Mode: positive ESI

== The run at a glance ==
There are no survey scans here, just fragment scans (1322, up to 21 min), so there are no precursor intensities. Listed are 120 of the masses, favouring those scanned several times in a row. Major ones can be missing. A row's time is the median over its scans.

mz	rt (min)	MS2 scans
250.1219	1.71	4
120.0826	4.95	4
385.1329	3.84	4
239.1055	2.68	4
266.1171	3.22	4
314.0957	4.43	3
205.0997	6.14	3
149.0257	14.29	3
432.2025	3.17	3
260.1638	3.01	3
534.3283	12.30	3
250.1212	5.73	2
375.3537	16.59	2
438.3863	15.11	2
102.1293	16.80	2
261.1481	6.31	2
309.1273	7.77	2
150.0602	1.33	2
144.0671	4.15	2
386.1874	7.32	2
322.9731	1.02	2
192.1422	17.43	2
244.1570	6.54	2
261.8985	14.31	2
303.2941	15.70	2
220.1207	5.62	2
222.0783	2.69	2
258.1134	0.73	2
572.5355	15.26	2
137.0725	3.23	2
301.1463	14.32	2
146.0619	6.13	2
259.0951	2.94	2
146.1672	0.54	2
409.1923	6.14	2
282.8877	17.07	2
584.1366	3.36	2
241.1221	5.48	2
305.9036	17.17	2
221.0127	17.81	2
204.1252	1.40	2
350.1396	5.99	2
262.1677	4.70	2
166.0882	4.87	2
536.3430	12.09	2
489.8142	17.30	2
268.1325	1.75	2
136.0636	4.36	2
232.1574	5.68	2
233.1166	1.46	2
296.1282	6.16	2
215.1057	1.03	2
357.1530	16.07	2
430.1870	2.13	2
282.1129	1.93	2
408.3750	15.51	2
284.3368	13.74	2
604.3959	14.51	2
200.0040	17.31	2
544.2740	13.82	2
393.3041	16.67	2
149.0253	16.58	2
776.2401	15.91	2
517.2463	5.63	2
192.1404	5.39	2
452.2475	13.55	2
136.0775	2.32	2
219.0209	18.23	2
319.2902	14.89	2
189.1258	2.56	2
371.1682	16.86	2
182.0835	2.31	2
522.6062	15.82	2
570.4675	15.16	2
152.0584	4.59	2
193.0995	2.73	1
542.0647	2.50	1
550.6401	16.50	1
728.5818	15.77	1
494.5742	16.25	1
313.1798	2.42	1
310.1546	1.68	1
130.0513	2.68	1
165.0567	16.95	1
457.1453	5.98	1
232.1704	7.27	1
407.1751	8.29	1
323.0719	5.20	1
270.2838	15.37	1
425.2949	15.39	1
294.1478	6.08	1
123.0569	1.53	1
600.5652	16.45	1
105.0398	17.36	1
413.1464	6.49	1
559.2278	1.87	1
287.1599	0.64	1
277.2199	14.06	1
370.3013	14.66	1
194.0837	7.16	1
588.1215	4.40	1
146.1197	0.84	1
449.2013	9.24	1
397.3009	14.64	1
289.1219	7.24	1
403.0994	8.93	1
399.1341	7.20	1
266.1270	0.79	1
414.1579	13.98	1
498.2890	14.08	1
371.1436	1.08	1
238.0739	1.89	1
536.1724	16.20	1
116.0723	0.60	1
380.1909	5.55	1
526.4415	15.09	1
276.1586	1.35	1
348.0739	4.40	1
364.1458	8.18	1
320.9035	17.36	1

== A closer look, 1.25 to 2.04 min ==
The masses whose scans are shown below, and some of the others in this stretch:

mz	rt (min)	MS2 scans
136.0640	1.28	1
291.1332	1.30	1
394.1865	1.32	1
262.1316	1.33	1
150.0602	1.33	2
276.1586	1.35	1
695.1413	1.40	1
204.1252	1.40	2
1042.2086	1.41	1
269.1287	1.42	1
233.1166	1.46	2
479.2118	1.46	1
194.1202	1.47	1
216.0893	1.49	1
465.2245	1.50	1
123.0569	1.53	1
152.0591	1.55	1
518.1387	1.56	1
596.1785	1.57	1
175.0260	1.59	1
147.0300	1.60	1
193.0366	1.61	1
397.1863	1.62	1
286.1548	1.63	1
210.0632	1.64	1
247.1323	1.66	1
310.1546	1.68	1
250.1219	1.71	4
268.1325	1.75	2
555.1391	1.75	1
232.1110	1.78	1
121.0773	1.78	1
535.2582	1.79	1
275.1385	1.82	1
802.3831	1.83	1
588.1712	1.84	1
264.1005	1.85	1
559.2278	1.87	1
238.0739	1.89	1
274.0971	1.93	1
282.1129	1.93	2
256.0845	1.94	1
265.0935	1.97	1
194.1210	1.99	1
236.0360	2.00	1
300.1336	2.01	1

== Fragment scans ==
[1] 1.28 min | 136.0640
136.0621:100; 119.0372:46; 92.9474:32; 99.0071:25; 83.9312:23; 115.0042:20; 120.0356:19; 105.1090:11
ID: Ion formula probably C5H6N5+.

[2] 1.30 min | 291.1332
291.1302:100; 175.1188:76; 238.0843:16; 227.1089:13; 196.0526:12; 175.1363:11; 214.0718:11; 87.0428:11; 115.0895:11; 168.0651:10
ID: Ion C10H19N4O6+, likely [M+H]+ of C10H18N4O6; structure open. A better scan would help confirm this.
Peak assignments:
  168.0651: C8H10NO3+
  175.1188: C6H15N4O2+
  214.0718: C9H12NO5+
  238.0843: C10H12N3O4+
  291.1302: C10H19N4O6+ precursor
Candidates for C10H18N4O6 [M+H]+, with the chance of each:
  NC(N)=NCCCC(NC(CC(=O)O)C(=O)O)C(=O)O (0.31)
  N=C(N)NCCCC(NC(=O)CC(O)C(=O)O)C(=O)O (0.06)
  N2-(3-Carboxy-2-hydroxy-1-oxopropyl)arginine, N=C(N)NCCCC(NC(=O)C(O)CC(=O)O)C(=O)O (0.04)
  none of these (0.59)

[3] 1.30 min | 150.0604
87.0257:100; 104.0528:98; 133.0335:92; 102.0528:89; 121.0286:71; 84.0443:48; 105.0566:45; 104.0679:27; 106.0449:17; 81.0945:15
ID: Ion C5H12NO2S+, likely [M+H]+ of C5H11NO2S; structure open. A better scan would help confirm this.
Peak assignments:
  84.0443: C4H6NO+
  87.0257: C4H7S+
  104.0528: C4H10NS+
  133.0335: C5H9O2S+
Candidates for C5H11NO2S [M+H]+, with the chance of each:
  Methionine, CSCCC(N)C(=O)O (0.32)
  none of these (0.68)

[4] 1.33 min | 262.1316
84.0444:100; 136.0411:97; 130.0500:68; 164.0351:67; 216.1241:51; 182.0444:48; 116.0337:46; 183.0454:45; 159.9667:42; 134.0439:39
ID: Ion formula probably C11H20NO6+. Class: Carboxylic acids and derivatives.
Peak assignments:
  84.0444: C4H6NO+
  116.0337: C4H6NO3+
  130.0500: C5H8NO3+
  134.0439: C4H8NO4+
  136.0411: C7H6NO2+
  164.0351: C8H6NO3+
  182.0444: C8H8NO4+
  216.1241: C10H18NO4+
Candidates for C11H19NO6 [M+H]+, with the chance of each:
  COC(=O)CCC(NC(=O)OC(C)(C)C)C(=O)O (0.07)
  Boc-glu-ome, COC(=O)C(CCC(=O)O)NC(=O)OC(C)(C)C (0.04)
  Leucinopine, CC(C)CC(NC(CCC(=O)O)C(=O)O)C(=O)O (0.03)
  none of these (0.86)

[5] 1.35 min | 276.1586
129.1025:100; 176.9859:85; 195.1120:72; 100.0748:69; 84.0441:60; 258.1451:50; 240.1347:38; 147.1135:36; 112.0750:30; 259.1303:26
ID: Ion formula probably C11H22N3O5+.
Peak assignments:
  84.0441: C4H6NO+
  100.0748: C5H10NO+
  112.0750: C6H10NO+
  129.1025: C6H13N2O+
  147.1135: C6H15N2O2+
  195.1120: C10H15N2O2+
  240.1347: C11H18N3O3+
  258.1451: C11H20N3O4+
  259.1303: C11H19N2O5+
Candidates for C11H21N3O5 [M+H]+, with the chance of each:
  NC(CCCCNC(=O)CCC(N)C(=O)O)C(=O)O (0.15)
  H-Glu-Lys-OH, NCCCCC(NC(=O)C(N)CCC(=O)O)C(=O)O (0.13)
  2,6,10-triamino-5-oxoundecanedioic acid, NC(CCCC(N)C(=O)CCC(N)C(=O)O)C(=O)O (0.04)
  none of these (0.68)

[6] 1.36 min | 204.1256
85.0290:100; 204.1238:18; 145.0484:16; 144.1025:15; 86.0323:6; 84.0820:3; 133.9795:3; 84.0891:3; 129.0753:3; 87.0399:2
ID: Composition C9H18NO4+; not identified further.
Peak assignments:
  85.0290: C4H5O2+
  144.1025: C7H14NO2+
  145.0484: C6H9O4+
  204.1238: C9H18NO4+ precursor

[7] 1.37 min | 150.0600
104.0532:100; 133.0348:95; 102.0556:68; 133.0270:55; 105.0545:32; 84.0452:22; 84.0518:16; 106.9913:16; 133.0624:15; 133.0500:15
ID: Ion C5H12NO2S+, likely [M+H]+ of C5H11NO2S; structure open.

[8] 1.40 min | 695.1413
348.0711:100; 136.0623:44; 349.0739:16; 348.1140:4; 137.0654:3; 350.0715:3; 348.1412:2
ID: Composition C20H29N10O14P2+; not identified further. A better scan would help confirm this.

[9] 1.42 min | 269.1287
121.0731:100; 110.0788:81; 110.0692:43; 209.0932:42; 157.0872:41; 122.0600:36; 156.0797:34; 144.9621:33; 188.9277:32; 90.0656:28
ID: Unassigned.

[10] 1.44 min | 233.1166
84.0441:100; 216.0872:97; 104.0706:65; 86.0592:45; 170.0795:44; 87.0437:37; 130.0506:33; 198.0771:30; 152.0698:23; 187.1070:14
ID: [M+H]+ of C9H16N2O5; best candidate, uncertain: gamma-Glutamyl-GABA, NC(CCC(=O)NCCCC(=O)O)C(=O)O.
Peak assignments:
  84.0441: C4H6NO+
  86.0592: C4H8NO+
  87.0437: C4H7O2+
  104.0706: C4H10NO2+
  130.0506: C5H8NO3+
  152.0698: C8H10NO2+
  170.0795: C8H12NO3+
  187.1070: C8H15N2O3+
  198.0771: C9H12NO4+
  216.0872: C9H14NO5+
Candidates for C9H16N2O5 [M+H]+, with the chance of each:
  gamma-Glutamyl-GABA, NC(CCC(=O)NCCCC(=O)O)C(=O)O (0.63)
  none of these (0.37)

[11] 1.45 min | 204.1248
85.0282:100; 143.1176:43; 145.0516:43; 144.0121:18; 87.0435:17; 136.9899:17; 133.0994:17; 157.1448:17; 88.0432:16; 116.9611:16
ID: Ion formula probably C9H18NO4+.

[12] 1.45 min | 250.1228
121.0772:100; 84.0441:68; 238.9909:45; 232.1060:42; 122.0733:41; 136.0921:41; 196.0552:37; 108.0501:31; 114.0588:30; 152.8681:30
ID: Mass differences fit C5H7NO3 to 121.0772.

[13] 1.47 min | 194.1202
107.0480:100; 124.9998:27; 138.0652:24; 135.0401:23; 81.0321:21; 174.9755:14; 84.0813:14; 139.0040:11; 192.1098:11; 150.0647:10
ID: Ion formula probably C11H16NO2+.

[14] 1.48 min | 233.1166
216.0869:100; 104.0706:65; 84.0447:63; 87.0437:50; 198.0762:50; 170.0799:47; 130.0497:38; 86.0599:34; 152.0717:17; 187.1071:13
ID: Composition C9H17N2O5+; not identified further.
Peak assignments:
  84.0447: C4H6NO+
  86.0599: C4H8NO+
  87.0437: C4H7O2+
  104.0706: C4H10NO2+
  130.0497: C5H8NO3+
  152.0717: C8H10NO2+
  170.0799: C8H12NO3+
  187.1071: C8H15N2O3+
  198.0762: C9H12NO4+
  216.0869: C9H14NO5+

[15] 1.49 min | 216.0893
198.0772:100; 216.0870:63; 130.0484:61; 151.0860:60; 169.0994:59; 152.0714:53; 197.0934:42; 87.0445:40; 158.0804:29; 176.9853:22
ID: Appears at about the same time as scan 10, and the two masses fit one molecule, C9H16N2O5, as [M+H]+ there and [M+H-NH3]+ here. That would make the ion C9H14NO5+.

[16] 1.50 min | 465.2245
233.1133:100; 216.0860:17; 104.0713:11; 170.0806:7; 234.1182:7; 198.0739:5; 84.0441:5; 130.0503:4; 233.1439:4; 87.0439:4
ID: Elutes with scan 10, and the two masses fit one molecule, C9H16N2O5, as [M+H]+ there and [2M+H]+ here. The ion is then C18H33N4O10+.
Peak assignments:
  84.0441: C4H6NO+
  87.0439: C4H7O2+
  104.0713: C4H10NO2+
  130.0503: C5H8NO3+
  170.0806: C8H12NO3+
  216.0860: C9H14NO5+
  233.1133: C9H17N2O5+

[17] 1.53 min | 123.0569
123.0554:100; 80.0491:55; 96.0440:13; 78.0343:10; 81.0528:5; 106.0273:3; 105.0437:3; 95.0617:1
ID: Nicotinamide, NC(=O)c1cccnc1; C6H6N2O, [M+H]+. No standard was run. Class: Pyridines and derivatives.
Peak assignments:
  78.0343: C5H4N+
  80.0491: C5H6N+
  96.0440: C5H6NO+
  105.0437: C6H5N2+
  106.0273: C6H4NO+
  123.0554: C6H7N2O+ precursor
Candidates for C6H6N2O [M+H]+, with the chance of each:
  Nicotinamide, NC(=O)c1cccnc1 (0.91)
  none of these (0.09)

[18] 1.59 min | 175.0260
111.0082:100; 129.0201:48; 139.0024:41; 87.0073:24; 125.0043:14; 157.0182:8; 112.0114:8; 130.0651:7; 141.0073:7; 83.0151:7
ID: Composition C6H7O6+; not identified further.
Peak assignments:
  87.0073: C3H3O3+
  111.0082: C5H3O3+
  129.0201: C5H5O4+
Candidates, with the chance of each:
  Citric acid, O=C(O)CC(O)(CC(=O)O)C(=O)O as [M+H-H2O]+ (0.32)
  Aconitic acid, O=C(O)C=C(CC(=O)O)C(=O)O as [M+H]+ (0.08)
  none of these (0.60)

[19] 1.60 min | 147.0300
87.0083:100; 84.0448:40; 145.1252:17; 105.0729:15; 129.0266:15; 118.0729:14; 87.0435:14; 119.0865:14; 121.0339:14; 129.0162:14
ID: Ion C5H7O5+, likely [M+H]+ of C5H6O5; structure open. Much of the strong signal is not assigned to this ion.

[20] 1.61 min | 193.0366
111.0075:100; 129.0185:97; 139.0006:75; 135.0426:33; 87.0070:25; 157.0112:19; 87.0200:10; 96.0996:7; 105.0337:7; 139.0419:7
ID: [M+H]+ of C6H8O7; best candidate, uncertain: Citric acid, O=C(O)CC(O)(CC(=O)O)C(=O)O. A better scan would help confirm this.
Peak assignments:
  87.0070: C3H3O3+
  111.0075: C5H3O3+
  129.0185: C5H5O4+
Candidates for C6H8O7 [M+H]+, with the chance of each:
  Citric acid, O=C(O)CC(O)(CC(=O)O)C(=O)O (0.53)
  none of these (0.47)

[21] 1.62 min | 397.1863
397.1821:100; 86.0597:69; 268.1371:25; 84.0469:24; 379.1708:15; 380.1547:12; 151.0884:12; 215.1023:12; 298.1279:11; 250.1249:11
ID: Ion formula probably C16H25N6O6+.
Peak assignments:
  86.0597: C4H8NO+
  151.0884: C8H11N2O+
  379.1708: C16H23N6O5+
  380.1547: C16H22N5O6+
  397.1821: C16H25N6O6+ precursor
Candidates for C16H24N6O6 [M+H]+, with the chance of each:
  NC(=O)C(Cc1cnc[nH]1)NC(=O)C1CC(O)CN1C(=O)CCC(N)C(=O)O (in silico) (0.11)
  none of these (0.89)

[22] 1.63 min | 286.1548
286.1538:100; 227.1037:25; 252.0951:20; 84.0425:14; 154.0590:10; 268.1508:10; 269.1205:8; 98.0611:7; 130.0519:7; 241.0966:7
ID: Mass differences fit C2H7N to 241.0966.

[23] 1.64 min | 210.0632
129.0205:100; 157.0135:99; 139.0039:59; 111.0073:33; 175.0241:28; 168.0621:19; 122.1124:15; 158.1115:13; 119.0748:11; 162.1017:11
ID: Comes out with scan 20, and the two masses fit one molecule, C6H8O7, as [M+H]+ there and [M+NH4]+ here. The ion is then C6H12NO7+.
Peak assignments:
  111.0073: C5H3O3+
  157.0135: C6H5O5+
  175.0241: C6H7O6+
Candidates for C6H8O7 [M+NH4]+, with the chance of each:
  Citric acid, O=C(O)CC(O)(CC(=O)O)C(=O)O (0.24)
  none of these (0.76)

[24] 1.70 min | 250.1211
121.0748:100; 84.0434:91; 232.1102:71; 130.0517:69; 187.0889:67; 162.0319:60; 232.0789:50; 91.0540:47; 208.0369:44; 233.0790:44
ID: Ion formula probably C12H16N3O3+. A better scan would help confirm this.
Peak assignments:
  84.0434: C4H6NO+
  91.0540: C7H7+
  121.0748: C7H9N2+
  130.0517: C5H8NO3+
  187.0889: C11H11N2O+
  232.1102: C12H14N3O2+
Candidates for C12H17N3O4 [M+H-H2O]+, with the chance of each:
  Agaritine, NC(CCC(=O)NNc1ccc(CO)cc1)C(=O)O (0.24)
  none of these (0.76)

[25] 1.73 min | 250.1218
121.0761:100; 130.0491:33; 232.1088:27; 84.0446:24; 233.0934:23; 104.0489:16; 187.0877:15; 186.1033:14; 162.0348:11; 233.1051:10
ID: Ion formula probably C12H16N3O3+.
Peak assignments:
  84.0446: C4H6NO+
  104.0489: C7H6N+
  121.0761: C7H9N2+
  130.0491: C5H8NO3+
  186.1033: C11H12N3+
  187.0877: C11H11N2O+
  232.1088: C12H14N3O2+
  233.0934: C12H13N2O3+

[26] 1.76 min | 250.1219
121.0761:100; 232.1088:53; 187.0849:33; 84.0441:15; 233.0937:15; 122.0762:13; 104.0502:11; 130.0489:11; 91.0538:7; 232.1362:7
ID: Ion formula probably C12H16N3O3+.
Peak assignments:
  84.0441: C4H6NO+
  91.0538: C7H7+
  104.0502: C7H6N+
  121.0761: C7H9N2+
  130.0489: C5H8NO3+
  187.0849: C11H11N2O+
  232.1088: C12H14N3O2+
  233.0937: C12H13N2O3+

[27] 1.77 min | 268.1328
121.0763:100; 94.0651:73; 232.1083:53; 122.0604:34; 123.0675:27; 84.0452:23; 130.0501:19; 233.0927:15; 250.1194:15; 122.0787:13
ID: Ion formula probably C12H18N3O4+. Another ion of the same compound would help confirm this.
Peak assignments:
  84.0452: C4H6NO+
  94.0651: C6H8N+
  121.0763: C7H9N2+
  122.0604: C7H8NO+
  130.0501: C5H8NO3+
  232.1083: C12H14N3O2+
  233.0927: C12H13N2O3+
  250.1194: C12H16N3O3+

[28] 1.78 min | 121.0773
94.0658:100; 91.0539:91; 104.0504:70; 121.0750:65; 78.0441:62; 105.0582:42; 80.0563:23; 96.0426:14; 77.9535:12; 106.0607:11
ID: Composition C7H9N2+; not identified further.

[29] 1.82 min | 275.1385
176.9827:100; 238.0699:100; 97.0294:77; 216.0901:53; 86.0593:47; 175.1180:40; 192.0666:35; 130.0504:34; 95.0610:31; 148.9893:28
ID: Small ions: 95.0610 C5H7N2+, 86.0593 C4H8NO+.

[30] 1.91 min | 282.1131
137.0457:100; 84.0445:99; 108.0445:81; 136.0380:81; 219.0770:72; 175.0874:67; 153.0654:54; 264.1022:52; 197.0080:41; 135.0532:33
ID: Mass differences fit H2O to 264.1022.

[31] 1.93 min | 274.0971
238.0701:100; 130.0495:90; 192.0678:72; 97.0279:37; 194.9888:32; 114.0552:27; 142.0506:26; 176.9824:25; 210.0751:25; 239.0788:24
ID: Formula candidates: C11H16NO7+ 0.12. Mass differences fit C5H8O4 to 142.0506.

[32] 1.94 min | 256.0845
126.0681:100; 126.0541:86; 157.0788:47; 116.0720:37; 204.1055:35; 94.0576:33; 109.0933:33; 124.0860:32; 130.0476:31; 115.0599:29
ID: Small ions: 116.0720 C5H10NO2+.

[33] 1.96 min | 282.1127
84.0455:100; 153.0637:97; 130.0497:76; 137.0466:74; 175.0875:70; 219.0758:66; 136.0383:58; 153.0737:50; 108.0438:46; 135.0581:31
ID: Small ions: 84.0455 C4H6NO+. Commonly read as 84.0455 (glutamate or glutamine fragment), though other structures fit.

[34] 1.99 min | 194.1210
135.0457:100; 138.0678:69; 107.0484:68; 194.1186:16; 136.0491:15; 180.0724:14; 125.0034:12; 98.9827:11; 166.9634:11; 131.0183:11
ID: Ion formula probably C11H16NO2+. A better scan would help confirm this.
Peak assignments:
  107.0484: C7H7O+
  135.0457: C8H7O2+
  194.1186: C11H16NO2+ precursor

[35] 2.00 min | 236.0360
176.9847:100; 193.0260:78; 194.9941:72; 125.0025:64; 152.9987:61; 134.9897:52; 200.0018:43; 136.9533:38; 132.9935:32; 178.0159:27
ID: Formula candidates: C6H10N3O5S+ 0.10.

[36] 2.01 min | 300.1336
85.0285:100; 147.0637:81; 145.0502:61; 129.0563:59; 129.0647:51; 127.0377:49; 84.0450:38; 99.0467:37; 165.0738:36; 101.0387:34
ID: Small ions: 84.0450 C4H6NO+. Commonly read as 84.0450 (glutamate or glutamine fragment), though other structures fit.

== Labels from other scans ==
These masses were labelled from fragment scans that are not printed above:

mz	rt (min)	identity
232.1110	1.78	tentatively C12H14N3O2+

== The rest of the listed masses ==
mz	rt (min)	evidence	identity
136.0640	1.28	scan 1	tentatively C5H6N5+
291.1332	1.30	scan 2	probably C10H18N4O6 [M+H]+
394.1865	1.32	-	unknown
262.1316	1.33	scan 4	tentatively C11H20NO6+
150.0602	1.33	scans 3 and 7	probably C5H11NO2S [M+H]+
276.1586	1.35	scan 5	tentatively C11H22N3O5+
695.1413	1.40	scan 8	probably C20H29N10O14P2+
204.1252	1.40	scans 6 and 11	C9H18NO4+
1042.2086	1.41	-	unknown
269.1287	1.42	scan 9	unknown
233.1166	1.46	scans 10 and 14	tentatively gamma-Glutamyl-GABA, C9H16N2O5 [M+H]+
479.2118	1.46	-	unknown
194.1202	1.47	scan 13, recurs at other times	tentatively C11H16NO2+ (perhaps background, or a peak's tail)
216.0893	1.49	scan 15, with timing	probably [M+H-NH3]+ of the molecule that gives 233.1166 (tentatively gamma-Glutamyl-GABA)
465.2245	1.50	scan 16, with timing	probably [2M+H]+ of the molecule that gives 233.1166 (tentatively gamma-Glutamyl-GABA)
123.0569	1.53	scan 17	Nicotinamide, C6H6N2O [M+H]+
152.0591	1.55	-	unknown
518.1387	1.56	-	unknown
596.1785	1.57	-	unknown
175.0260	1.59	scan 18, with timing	probably [M+H-H2O]+ of the molecule that gives 193.0366 (tentatively Citric acid)
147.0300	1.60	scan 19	probably C5H6O5 [M+H]+ (the spectrum may be mixed)
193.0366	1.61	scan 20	tentatively Citric acid, C6H8O7 [M+H]+
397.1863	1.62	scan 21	tentatively C16H25N6O6+
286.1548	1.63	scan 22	unknown
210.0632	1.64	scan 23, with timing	probably [M+NH4]+ of the molecule that gives 193.0366 (tentatively Citric acid)
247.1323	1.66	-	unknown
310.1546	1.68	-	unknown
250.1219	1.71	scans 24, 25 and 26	tentatively C12H16N3O3+
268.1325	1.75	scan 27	tentatively C12H18N3O4+
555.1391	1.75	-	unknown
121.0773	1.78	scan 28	probably C7H9N2+
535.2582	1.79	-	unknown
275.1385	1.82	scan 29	unknown
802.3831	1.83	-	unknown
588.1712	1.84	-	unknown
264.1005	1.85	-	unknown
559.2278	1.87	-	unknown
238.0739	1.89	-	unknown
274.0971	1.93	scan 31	unknown
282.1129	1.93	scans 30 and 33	unknown
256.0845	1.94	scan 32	unknown
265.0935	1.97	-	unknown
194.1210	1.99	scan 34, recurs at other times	tentatively C11H16NO2+ (perhaps background, or a peak's tail)
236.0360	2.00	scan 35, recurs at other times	unknown (perhaps background, or a peak's tail)
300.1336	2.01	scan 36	unknown

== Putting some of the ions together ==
- At 1.46 min, 3 masses probably come from one molecule, tentatively gamma-Glutamyl-GABA (C9H16N2O5): 233.1166 [M+H]+, 465.2245 [2M+H]+ and 216.0893 [M+H-NH3]+.
- At 1.61 min, 3 masses probably come from one molecule, tentatively Citric acid (C6H8O7): 193.0366 [M+H]+, 210.0632 [M+NH4]+ and 175.0260 [M+H-H2O]+.